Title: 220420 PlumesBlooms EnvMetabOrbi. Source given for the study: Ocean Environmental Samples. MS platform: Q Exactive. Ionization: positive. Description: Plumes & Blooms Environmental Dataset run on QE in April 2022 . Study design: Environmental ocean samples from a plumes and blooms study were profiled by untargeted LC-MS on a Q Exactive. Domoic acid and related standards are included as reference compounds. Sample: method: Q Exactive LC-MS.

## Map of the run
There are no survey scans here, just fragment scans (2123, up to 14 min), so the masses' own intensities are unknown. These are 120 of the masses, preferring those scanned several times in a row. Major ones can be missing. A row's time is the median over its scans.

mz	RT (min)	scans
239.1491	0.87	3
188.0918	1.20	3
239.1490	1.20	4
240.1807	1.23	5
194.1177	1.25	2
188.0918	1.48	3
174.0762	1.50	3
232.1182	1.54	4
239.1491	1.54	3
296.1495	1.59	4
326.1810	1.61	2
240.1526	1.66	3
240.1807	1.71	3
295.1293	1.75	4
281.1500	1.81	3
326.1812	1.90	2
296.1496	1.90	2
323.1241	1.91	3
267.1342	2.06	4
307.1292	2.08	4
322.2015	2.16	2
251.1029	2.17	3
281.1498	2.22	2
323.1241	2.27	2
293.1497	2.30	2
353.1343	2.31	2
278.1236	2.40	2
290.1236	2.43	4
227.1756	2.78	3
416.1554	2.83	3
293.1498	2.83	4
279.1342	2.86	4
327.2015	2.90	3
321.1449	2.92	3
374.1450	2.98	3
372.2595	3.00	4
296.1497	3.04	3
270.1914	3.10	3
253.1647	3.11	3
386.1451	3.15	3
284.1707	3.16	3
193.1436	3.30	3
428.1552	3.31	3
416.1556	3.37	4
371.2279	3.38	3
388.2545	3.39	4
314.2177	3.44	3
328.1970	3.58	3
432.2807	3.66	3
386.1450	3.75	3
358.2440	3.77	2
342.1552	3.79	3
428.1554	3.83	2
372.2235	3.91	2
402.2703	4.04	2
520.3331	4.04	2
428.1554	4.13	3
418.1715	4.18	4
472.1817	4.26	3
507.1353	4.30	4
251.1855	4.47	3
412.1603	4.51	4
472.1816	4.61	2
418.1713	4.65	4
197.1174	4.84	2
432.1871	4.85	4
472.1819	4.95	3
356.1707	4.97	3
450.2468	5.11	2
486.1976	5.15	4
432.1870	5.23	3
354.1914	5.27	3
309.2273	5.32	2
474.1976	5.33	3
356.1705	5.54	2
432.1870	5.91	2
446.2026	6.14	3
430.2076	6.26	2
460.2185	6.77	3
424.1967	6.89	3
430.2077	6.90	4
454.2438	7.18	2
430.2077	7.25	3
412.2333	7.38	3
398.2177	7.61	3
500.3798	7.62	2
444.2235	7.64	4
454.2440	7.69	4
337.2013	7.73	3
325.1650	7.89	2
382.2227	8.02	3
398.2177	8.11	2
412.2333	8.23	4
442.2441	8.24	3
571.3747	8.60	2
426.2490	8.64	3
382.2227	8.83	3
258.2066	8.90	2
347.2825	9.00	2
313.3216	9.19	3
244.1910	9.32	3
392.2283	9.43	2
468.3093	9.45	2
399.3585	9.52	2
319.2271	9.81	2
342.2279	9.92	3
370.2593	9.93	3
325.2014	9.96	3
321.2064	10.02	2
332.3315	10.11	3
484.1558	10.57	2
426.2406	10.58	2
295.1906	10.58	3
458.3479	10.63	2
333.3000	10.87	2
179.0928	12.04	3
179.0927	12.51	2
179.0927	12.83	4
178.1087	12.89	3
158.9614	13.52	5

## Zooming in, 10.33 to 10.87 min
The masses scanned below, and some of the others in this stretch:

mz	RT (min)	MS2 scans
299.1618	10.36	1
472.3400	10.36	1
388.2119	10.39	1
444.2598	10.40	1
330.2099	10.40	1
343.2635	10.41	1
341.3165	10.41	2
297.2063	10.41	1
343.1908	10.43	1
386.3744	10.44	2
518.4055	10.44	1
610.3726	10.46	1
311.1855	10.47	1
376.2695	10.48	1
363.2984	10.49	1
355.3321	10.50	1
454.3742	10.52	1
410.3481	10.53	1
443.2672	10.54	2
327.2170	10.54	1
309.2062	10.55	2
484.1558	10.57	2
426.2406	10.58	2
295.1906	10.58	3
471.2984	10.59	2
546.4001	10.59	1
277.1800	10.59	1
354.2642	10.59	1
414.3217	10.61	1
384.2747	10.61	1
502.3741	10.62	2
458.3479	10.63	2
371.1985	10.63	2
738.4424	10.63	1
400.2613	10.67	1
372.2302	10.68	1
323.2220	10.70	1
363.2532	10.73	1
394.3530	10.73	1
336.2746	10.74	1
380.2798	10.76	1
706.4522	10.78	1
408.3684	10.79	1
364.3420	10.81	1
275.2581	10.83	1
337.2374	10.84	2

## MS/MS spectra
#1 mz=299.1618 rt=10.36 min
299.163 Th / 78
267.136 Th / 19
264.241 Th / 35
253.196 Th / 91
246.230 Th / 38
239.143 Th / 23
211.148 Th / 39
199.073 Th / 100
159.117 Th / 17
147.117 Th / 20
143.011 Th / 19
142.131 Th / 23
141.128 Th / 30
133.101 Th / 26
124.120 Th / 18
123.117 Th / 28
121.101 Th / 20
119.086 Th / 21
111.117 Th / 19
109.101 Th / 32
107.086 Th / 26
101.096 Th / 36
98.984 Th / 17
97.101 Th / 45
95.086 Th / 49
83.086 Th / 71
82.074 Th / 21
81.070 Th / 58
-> [M+H]+ of C12H27O6P; probably Bis(2-butoxyethyl) hydrogen phosphate, CCCCOCCOP(=O)(O)OCCOCCCC or a near isomer. Class: Organic phosphoric acids and derivatives. This scan alone may not settle the call.
Fragment ions: m/z 81.070 C6H9+; m/z 83.086 C6H11+; m/z 95.086 C7H11+; m/z 97.101 C7H13+; m/z 98.984 H4O4P+; m/z 101.096 C6H13O+; m/z 107.086 C8H11+; m/z 109.101 C8H13+; m/z 111.117 C8H15+; m/z 119.086 C9H11+; m/z 121.101 C9H13+; m/z 123.117 C9H15+; m/z 133.101 C10H13+; m/z 141.128 C9H17O+; m/z 143.011 C2H8O5P+; m/z 147.117 C11H15+; m/z 159.117 C12H15+; m/z 199.073 C6H16O5P+; m/z 267.136 C11H24O5P+ loss of CH4O; m/z 299.163 precursor
Possible structures for C12H27O6P [M+H]+ (probability): 0.28 Bis(2-butoxyethyl) hydrogen phosphate, CCCCOCCOP(=O)(O)OCCOCCCC; 0.72 none of these

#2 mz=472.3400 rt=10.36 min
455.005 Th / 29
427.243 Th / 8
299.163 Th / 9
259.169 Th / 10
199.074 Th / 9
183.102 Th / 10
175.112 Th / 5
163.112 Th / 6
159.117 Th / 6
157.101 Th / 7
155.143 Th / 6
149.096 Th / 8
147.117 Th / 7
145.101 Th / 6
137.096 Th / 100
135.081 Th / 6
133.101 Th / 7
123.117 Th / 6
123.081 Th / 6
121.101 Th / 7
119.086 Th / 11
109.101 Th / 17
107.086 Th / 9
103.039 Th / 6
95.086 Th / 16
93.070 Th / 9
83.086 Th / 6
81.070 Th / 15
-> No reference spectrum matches. Formula: undetermined. Small ions: 163.112 C11H15O+, 159.117 C12H15+, 157.101 C12H13+, 155.143 C10H19O+, 149.096 C10H13O+, 147.117 C11H15+, 145.101 C11H13+, 137.096 C9H13O+, 135.081 C9H11O+, 133.101 C10H13+, 123.117 C9H15+, 123.081 C8H11O+, 121.101 C9H13+, 119.086 C9H11+, 109.101 C8H13+, 107.086 C8H11+, 103.039 C4H7O3+, 95.086 C7H11+, 93.070 C7H9+, 83.086 C6H11+, 81.070 C6H9+.

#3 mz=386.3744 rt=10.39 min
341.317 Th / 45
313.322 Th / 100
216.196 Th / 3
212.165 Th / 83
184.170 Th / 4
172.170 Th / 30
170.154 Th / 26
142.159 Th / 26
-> Tentative composition C22H48N3O2+.
Fragment ions: m/z 142.159 C9H20N+; m/z 170.154 C10H20NO+; m/z 172.170 C10H22NO+; m/z 212.165 C12H22NO2+; m/z 313.322 C19H41N2O+ loss of C3H7NO; m/z 341.317 C20H41N2O2+ loss of C2H7N

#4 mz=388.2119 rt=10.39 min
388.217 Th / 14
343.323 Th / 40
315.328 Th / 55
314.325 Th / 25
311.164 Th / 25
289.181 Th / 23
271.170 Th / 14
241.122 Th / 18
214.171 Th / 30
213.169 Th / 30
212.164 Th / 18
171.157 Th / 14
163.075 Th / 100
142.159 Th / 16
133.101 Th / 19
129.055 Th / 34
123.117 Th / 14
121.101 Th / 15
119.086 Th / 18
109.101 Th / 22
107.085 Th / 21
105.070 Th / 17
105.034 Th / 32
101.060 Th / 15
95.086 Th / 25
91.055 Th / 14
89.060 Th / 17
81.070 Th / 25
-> Tentative composition C22H30NO5+. This scan alone may not settle the call.
Fragment ions: m/z 81.070 C6H9+; m/z 91.055 C7H7+; m/z 95.086 C7H11+; m/z 101.060 C5H9O2+; m/z 105.034 C7H5O+; m/z 105.070 C8H9+; m/z 107.085 C8H11+; m/z 109.101 C8H13+; m/z 119.086 C9H11+; m/z 121.101 C9H13+; m/z 123.117 C9H15+; m/z 129.055 C6H9O3+; m/z 133.101 C10H13+; m/z 163.075 C10H11O2+; m/z 212.164 C12H22NO2+; m/z 214.171 C16H22+•; m/z 241.122 C16H17O2+; m/z 271.170 C18H23O2+; m/z 289.181 C18H25O3+ loss of C4H5NO2; m/z 311.164 C20H23O3+ loss of C2H7NO2

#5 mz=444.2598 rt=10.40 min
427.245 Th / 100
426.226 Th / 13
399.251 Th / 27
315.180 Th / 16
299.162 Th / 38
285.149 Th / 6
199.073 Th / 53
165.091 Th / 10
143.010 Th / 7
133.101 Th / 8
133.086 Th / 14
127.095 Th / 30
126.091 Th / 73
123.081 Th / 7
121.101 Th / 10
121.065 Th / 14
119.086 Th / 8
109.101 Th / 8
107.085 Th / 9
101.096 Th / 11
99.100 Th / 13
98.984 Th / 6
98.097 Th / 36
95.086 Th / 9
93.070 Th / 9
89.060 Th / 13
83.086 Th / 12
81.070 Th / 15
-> Tentative composition C22H38NO8+.

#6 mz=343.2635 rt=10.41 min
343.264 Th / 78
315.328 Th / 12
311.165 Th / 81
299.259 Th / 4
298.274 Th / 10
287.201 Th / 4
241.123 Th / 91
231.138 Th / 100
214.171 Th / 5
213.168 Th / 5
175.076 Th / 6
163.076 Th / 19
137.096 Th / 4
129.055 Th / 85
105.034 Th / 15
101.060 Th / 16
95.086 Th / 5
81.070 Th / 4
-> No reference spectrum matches. Formula: undetermined. Small ions: 129.055 C6H9O3+, 101.060 C5H9O2+.

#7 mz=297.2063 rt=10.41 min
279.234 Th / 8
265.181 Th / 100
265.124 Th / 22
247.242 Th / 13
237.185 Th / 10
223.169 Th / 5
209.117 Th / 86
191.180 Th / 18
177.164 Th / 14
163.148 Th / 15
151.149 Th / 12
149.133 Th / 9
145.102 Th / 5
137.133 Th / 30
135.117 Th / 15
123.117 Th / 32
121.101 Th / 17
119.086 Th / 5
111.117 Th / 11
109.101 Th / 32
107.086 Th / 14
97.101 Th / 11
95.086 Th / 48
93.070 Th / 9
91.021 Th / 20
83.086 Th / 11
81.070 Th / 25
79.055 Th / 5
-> Tentative composition C17H29O4+.
Fragment ions: m/z 79.055 C6H7+; m/z 81.070 C6H9+; m/z 83.086 C6H11+; m/z 93.070 C7H9+; m/z 95.086 C7H11+; m/z 97.101 C7H13+; m/z 107.086 C8H11+; m/z 109.101 C8H13+; m/z 111.117 C8H15+; m/z 119.086 C9H11+; m/z 121.101 C9H13+; m/z 123.117 C9H15+; m/z 135.117 C10H15+; m/z 137.133 C10H17+; m/z 145.102 C11H13+; m/z 149.133 C11H17+; m/z 151.149 C11H19+; m/z 163.148 C12H19+; m/z 177.164 C13H21+; m/z 191.180 C14H23+; m/z 209.117 C12H17O3+ loss of C5H12O; m/z 223.169 C14H23O2+ loss of C3H6O2; m/z 237.185 C15H25O2+ loss of C2H4O2; m/z 265.181 C16H25O3+ loss of CH4O
Possible structures for C17H28O4 [M+H]+ (probability): 0.14 CCCCOC(=O)C=CC(C)CCCC(C)=CC(=O)OC; 0.03 COC(=O)C1CCC2C(C)(C)CCCC2(C)C1C(=O)OC; 0.03 1-O-methyl 2-O-[(4Z)-2,2,5,9-tetramethyldeca-4,8-dienyl], COC(=O)C(=O)OCC(C)(C)CC=C(C)CCC=C(C)C; 0.80 none of these

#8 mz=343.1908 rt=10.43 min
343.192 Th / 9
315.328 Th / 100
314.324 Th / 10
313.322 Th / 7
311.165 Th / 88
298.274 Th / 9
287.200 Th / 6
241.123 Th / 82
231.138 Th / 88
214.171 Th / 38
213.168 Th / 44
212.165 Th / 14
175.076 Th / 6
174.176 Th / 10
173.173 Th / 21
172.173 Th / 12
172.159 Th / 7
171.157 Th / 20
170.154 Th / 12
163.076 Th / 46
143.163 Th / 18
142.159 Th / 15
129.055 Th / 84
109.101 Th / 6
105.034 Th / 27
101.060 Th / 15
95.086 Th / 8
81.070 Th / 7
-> C21H27O4+; most likely C21H26O4 as [M+H]+. No structure assigned.
Fragment ions: m/z 81.070 C6H9+; m/z 95.086 C7H11+; m/z 101.060 C5H9O2+; m/z 105.034 C7H5O+; m/z 109.101 C8H13+; m/z 129.055 C6H9O3+; m/z 163.076 C10H11O2+; m/z 175.076 C11H11O2+; m/z 231.138 C15H19O2+; m/z 241.123 C16H17O2+; m/z 287.200 C19H27O2+ loss of C2O2; m/z 311.165 C20H23O3+ loss of CH4O; m/z 343.192 precursor

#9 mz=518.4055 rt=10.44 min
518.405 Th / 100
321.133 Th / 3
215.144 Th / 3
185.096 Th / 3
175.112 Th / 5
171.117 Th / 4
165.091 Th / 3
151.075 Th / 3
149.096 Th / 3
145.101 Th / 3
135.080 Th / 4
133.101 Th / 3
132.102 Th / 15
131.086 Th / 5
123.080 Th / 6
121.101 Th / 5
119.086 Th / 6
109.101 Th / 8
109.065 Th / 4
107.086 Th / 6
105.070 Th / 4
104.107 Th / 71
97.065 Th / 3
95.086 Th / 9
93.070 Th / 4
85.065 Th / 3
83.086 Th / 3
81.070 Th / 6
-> [M+H]+ of C28H55NO7; a weak lead is LDGCC 18:0, CCCCCCCCCCCCCCCCCC(=O)OCC(O)COC(OCC[N+](C)(C)C)C(=O)[O-] or something close to it.
Fragment ions: m/z 81.070 C6H9+; m/z 83.086 C6H11+; m/z 85.065 C5H9O+; m/z 93.070 C7H9+; m/z 95.086 C7H11+; m/z 97.065 C6H9O+; m/z 104.107 C5H14NO+; m/z 105.070 C8H9+; m/z 107.086 C8H11+; m/z 109.065 C7H9O+; m/z 109.101 C8H13+; m/z 119.086 C9H11+; m/z 121.101 C9H13+; m/z 123.080 C8H11O+; m/z 131.086 C10H11+; m/z 132.102 C6H14NO2+; m/z 133.101 C10H13+; m/z 135.080 C9H11O+; m/z 145.101 C11H13+; m/z 149.096 C10H13O+; m/z 151.075 C9H11O2+; m/z 165.091 C10H13O2+; m/z 171.117 C13H15+; m/z 175.112 C12H15O+; m/z 185.096 C13H13O+; m/z 215.144 C15H19O+; m/z 518.405 precursor

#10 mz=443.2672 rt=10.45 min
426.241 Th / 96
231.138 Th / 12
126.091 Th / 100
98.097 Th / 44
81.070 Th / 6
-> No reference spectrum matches. Candidate ion formulas, none certain: C27H36N2NaO2+ 0.46; C23H40ClN2O4+ 0.15. Precursor loses NH3 to 426.241. Small ions: 126.091 C7H12NO+, 98.097 C6H12N+, 81.070 C6H9+.

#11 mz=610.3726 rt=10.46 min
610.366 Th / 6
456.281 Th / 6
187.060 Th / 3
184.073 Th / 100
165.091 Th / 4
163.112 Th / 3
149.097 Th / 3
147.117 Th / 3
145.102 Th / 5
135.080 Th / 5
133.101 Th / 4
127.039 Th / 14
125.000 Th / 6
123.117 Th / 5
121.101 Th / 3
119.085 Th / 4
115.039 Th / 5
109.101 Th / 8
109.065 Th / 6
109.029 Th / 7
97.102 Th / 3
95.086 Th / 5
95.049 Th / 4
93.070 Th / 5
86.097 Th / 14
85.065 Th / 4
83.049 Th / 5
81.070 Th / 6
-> Tentative composition C29H57NO10P+. Class: Glycerophospholipids.
Fragment ions: m/z 81.070 C6H9+; m/z 83.049 C5H7O+; m/z 86.097 C5H12N+; m/z 93.070 C7H9+; m/z 95.049 C6H7O+; m/z 95.086 C7H11+; m/z 109.029 C6H5O2+; m/z 109.065 C7H9O+; m/z 109.101 C8H13+; m/z 115.039 C5H7O3+; m/z 119.085 C9H11+; m/z 123.117 C9H15+; m/z 125.000 C2H6O4P+; m/z 127.039 C6H7O3+; m/z 135.080 C9H11O+; m/z 145.102 C11H13+; m/z 184.073 C5H15NO4P+; m/z 610.366 precursor

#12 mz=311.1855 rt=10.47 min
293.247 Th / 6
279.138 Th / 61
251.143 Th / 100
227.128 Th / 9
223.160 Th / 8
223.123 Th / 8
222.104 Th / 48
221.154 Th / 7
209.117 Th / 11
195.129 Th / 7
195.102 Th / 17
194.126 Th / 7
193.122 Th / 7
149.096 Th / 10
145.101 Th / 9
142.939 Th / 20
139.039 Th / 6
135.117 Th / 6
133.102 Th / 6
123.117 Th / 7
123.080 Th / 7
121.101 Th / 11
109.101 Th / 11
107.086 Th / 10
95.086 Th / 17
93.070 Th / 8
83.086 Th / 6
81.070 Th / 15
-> Ion formula C17H27O5+; adduct and structure open. This scan alone may not settle the call.

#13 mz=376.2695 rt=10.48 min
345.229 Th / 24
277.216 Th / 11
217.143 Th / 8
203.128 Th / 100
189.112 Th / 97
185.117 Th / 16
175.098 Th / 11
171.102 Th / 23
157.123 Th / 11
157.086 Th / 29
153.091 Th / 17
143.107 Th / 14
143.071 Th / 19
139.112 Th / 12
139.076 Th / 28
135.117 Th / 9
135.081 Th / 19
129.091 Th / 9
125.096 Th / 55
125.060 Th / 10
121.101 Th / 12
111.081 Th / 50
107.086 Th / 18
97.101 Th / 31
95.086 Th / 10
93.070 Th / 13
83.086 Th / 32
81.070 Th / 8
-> C19H38NO6+; most likely C19H34O6 as [M+NH4]+. No structure assigned.
Fragment ions: m/z 81.070 C6H9+; m/z 83.086 C6H11+; m/z 93.070 C7H9+; m/z 95.086 C7H11+; m/z 97.101 C7H13+; m/z 107.086 C8H11+; m/z 111.081 C7H11O+; m/z 121.101 C9H13+; m/z 125.060 C7H9O2+; m/z 125.096 C8H13O+; m/z 129.091 C7H13O2+; m/z 135.081 C9H11O+; m/z 135.117 C10H15+; m/z 139.076 C8H11O2+; m/z 139.112 C9H15O+; m/z 143.071 C7H11O3+; m/z 143.107 C8H15O2+; m/z 153.091 C9H13O2+; m/z 157.086 C8H13O3+; m/z 157.123 C9H17O2+; m/z 171.102 C9H15O3+; m/z 175.098 C8H15O4+; m/z 185.117 C10H17O3+; m/z 189.112 C9H17O4+; m/z 203.128 C10H19O4+; m/z 217.143 C11H21O4+; m/z 277.216 C18H29O2+

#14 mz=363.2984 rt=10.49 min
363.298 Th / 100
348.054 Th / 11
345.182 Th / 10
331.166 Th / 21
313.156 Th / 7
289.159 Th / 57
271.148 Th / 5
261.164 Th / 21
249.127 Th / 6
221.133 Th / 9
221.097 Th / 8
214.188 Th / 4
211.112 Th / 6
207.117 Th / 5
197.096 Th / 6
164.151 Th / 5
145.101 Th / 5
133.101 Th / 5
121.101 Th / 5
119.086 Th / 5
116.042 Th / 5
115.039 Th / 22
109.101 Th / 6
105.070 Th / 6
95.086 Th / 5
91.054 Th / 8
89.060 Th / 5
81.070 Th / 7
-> Ion formula C20H40N2NaO2+; adduct and structure open. This ion alone may not settle the call.

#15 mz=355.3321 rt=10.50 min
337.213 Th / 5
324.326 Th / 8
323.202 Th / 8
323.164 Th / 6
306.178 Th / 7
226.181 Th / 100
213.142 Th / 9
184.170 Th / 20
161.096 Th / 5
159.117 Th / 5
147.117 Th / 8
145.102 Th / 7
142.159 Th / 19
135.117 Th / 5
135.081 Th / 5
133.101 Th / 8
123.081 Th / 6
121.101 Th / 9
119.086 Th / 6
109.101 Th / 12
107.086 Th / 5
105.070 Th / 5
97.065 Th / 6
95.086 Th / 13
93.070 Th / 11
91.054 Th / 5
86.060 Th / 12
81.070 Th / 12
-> C21H43N2O2+; most likely C21H42N2O2 as [M+H]+. No structure assigned. Class: Carboxylic acids and derivatives.
Fragment ions: m/z 81.070 C6H9+; m/z 86.060 C4H8NO+; m/z 91.054 C7H7+; m/z 93.070 C7H9+; m/z 95.086 C7H11+; m/z 97.065 C6H9O+; m/z 105.070 C8H9+; m/z 107.086 C8H11+; m/z 109.101 C8H13+; m/z 119.086 C9H11+; m/z 121.101 C9H13+; m/z 123.081 C8H11O+; m/z 133.101 C10H13+; m/z 135.081 C9H11O+; m/z 135.117 C10H15+; m/z 142.159 C9H20N+; m/z 145.102 C11H13+; m/z 147.117 C11H15+; m/z 159.117 C12H15+; m/z 161.096 C11H13O+; m/z 184.170 C11H22NO+; m/z 226.181 C13H24NO2+

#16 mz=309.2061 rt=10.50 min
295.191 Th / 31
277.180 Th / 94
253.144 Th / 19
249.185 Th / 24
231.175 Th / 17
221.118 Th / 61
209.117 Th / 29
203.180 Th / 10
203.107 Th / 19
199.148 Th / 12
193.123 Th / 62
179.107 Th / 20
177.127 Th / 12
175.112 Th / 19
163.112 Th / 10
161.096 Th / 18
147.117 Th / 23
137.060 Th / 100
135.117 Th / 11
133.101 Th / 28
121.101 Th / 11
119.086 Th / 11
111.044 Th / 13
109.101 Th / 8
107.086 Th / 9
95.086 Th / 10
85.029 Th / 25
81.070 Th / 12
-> C18H29O4+; most likely C18H28O4 as [M+H]+. No structure assigned.
Fragment ions: m/z 81.070 C6H9+; m/z 85.029 C4H5O2+; m/z 95.086 C7H11+; m/z 107.086 C8H11+; m/z 109.101 C8H13+; m/z 111.044 C6H7O2+; m/z 119.086 C9H11+; m/z 121.101 C9H13+; m/z 133.101 C10H13+; m/z 135.117 C10H15+; m/z 137.060 C8H9O2+; m/z 147.117 C11H15+; m/z 161.096 C11H13O+; m/z 163.112 C11H15O+; m/z 175.112 C12H15O+; m/z 177.127 C12H17O+; m/z 179.107 C11H15O2+; m/z 193.123 C12H17O2+; m/z 199.148 C15H19+; m/z 203.180 C15H23+; m/z 209.117 C12H17O3+; m/z 221.118 C13H17O3+ loss of C5H12O; m/z 231.175 C16H23O+ loss of C2H6O3; m/z 249.185 C16H25O2+ loss of C2H4O2; m/z 253.144 C14H21O4+ loss of C4H8; m/z 277.180 C17H25O3+ loss of CH4O; m/z 295.191 C17H27O4+ loss of CH2

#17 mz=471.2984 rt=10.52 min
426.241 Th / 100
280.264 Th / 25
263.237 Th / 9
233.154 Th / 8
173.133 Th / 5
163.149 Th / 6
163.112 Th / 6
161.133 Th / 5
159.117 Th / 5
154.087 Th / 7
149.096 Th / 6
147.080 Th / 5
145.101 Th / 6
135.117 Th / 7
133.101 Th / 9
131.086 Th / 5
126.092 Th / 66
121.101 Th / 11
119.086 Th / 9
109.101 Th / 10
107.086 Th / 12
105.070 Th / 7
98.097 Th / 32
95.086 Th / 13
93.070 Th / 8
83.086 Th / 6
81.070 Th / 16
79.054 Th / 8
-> Formula C23H39FN4O5 ([M+H]+), rings plus double bonds: 6. No structure assigned.
Fragment ions: m/z 81.070 C6H9+; m/z 83.086 C6H11+; m/z 93.070 C7H9+; m/z 95.086 C7H11+; m/z 98.097 C6H12N+; m/z 105.070 C8H9+; m/z 107.086 C8H11+; m/z 109.101 C8H13+; m/z 119.086 C9H11+; m/z 121.101 C9H13+; m/z 126.092 C7H12NO+; m/z 131.086 C10H11+; m/z 133.101 C10H13+; m/z 135.117 C10H15+; m/z 145.101 C11H13+; m/z 147.080 C10H11O+; m/z 149.096 C10H13O+; m/z 154.087 C8H12NO2+; m/z 159.117 C12H15+; m/z 161.133 C12H17+; m/z 233.154 C15H21O2+; m/z 263.237 C18H31O+; m/z 280.264 C18H34NO+; m/z 426.241 C21H33FN3O5+ loss of C2H7N

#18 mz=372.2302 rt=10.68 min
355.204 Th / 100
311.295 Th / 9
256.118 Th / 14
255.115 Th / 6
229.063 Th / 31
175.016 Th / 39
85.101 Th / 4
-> Ion formula C19H35NO4P+; adduct and structure open. This ion alone may not settle the call.
Fragment ions: m/z 85.101 C6H13+; m/z 175.016 C6H8O4P+; m/z 229.063 C10H14O4P+; m/z 255.115 C13H20O3P+; m/z 355.204 C19H32O4P+ loss of NH3

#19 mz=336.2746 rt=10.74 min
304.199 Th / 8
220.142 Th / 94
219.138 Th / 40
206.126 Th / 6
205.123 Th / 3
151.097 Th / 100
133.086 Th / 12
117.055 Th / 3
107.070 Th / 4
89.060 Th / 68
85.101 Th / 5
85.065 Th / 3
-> C17H38NO5+; most likely C17H34O5 as [M+NH4]+. No structure assigned.
Fragment ions: m/z 85.101 C6H13+; m/z 107.070 C4H11O3+; m/z 151.097 C6H15O4+

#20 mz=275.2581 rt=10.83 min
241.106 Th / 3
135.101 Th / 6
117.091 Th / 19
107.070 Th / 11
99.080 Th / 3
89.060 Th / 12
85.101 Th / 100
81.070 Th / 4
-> C16H35O3+; most likely C16H34O3 as [M+H]+. No structure assigned. Class: Organooxygen compounds.
Fragment ions: m/z 81.070 C6H9+; m/z 85.101 C6H13+; m/z 107.070 C4H11O3+; m/z 117.091 C6H13O2+; m/z 135.101 C6H15O3+

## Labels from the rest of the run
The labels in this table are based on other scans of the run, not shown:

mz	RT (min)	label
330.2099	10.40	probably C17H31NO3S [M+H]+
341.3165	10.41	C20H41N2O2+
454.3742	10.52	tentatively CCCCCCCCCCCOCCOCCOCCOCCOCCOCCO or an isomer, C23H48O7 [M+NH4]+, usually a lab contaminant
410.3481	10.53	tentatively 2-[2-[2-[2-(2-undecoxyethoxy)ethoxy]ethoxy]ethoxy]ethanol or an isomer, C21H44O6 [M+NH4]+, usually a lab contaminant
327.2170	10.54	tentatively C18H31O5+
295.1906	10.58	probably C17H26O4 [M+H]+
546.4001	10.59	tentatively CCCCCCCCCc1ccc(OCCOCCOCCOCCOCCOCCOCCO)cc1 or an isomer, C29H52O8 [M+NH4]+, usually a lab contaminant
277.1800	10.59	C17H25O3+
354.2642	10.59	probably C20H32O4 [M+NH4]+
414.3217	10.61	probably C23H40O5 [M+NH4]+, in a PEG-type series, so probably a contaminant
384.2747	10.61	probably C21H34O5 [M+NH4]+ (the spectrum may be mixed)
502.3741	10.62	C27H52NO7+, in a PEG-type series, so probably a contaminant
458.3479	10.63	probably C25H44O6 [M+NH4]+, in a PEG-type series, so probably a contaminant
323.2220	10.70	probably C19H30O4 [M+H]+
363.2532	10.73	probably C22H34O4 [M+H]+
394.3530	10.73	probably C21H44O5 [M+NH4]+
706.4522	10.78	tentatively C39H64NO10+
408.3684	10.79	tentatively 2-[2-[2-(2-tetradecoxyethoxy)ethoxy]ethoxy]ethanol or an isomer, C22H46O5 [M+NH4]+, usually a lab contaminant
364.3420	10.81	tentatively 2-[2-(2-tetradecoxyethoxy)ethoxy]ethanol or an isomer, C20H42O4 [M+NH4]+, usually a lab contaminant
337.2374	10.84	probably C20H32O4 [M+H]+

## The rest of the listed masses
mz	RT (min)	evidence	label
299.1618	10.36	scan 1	likely Bis(2-butoxyethyl) hydrogen phosphate or an isomer, C12H27O6P [M+H]+, usually a lab contaminant
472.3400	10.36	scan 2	unknown
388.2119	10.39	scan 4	tentatively C22H30NO5+
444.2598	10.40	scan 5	tentatively C22H38NO8+
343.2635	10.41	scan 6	unknown
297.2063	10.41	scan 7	tentatively C17H29O4+
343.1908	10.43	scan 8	probably C21H26O4 [M+H]+
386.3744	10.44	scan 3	tentatively C22H48N3O2+
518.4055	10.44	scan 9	tentatively LDGCC 18:0 or an isomer, C28H55NO7 [M+H]+
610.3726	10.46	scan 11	tentatively C29H57NO10P+
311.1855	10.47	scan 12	probably C17H27O5+
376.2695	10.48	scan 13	probably C19H34O6 [M+NH4]+
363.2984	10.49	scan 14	probably C20H40N2NaO2+
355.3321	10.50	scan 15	probably C21H42N2O2 [M+H]+
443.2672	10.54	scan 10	unknown
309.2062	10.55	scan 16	probably C18H28O4 [M+H]+
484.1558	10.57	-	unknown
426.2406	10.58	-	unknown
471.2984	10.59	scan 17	probably C23H39FN4O5 [M+H]+
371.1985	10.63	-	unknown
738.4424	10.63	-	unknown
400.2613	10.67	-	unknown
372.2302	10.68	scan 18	probably C19H35NO4P+
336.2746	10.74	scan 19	probably C17H34O5 [M+NH4]+
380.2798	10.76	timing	probably [M+NH4]+ of the molecule that gives 363.2532 (C22H34O4)
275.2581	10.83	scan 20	probably C16H34O3 [M+H]+

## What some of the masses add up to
- At 10.73 min, 2 masses probably come from one molecule, C22H34O4: 363.2532 [M+H]+ and 380.2798 [M+NH4]+.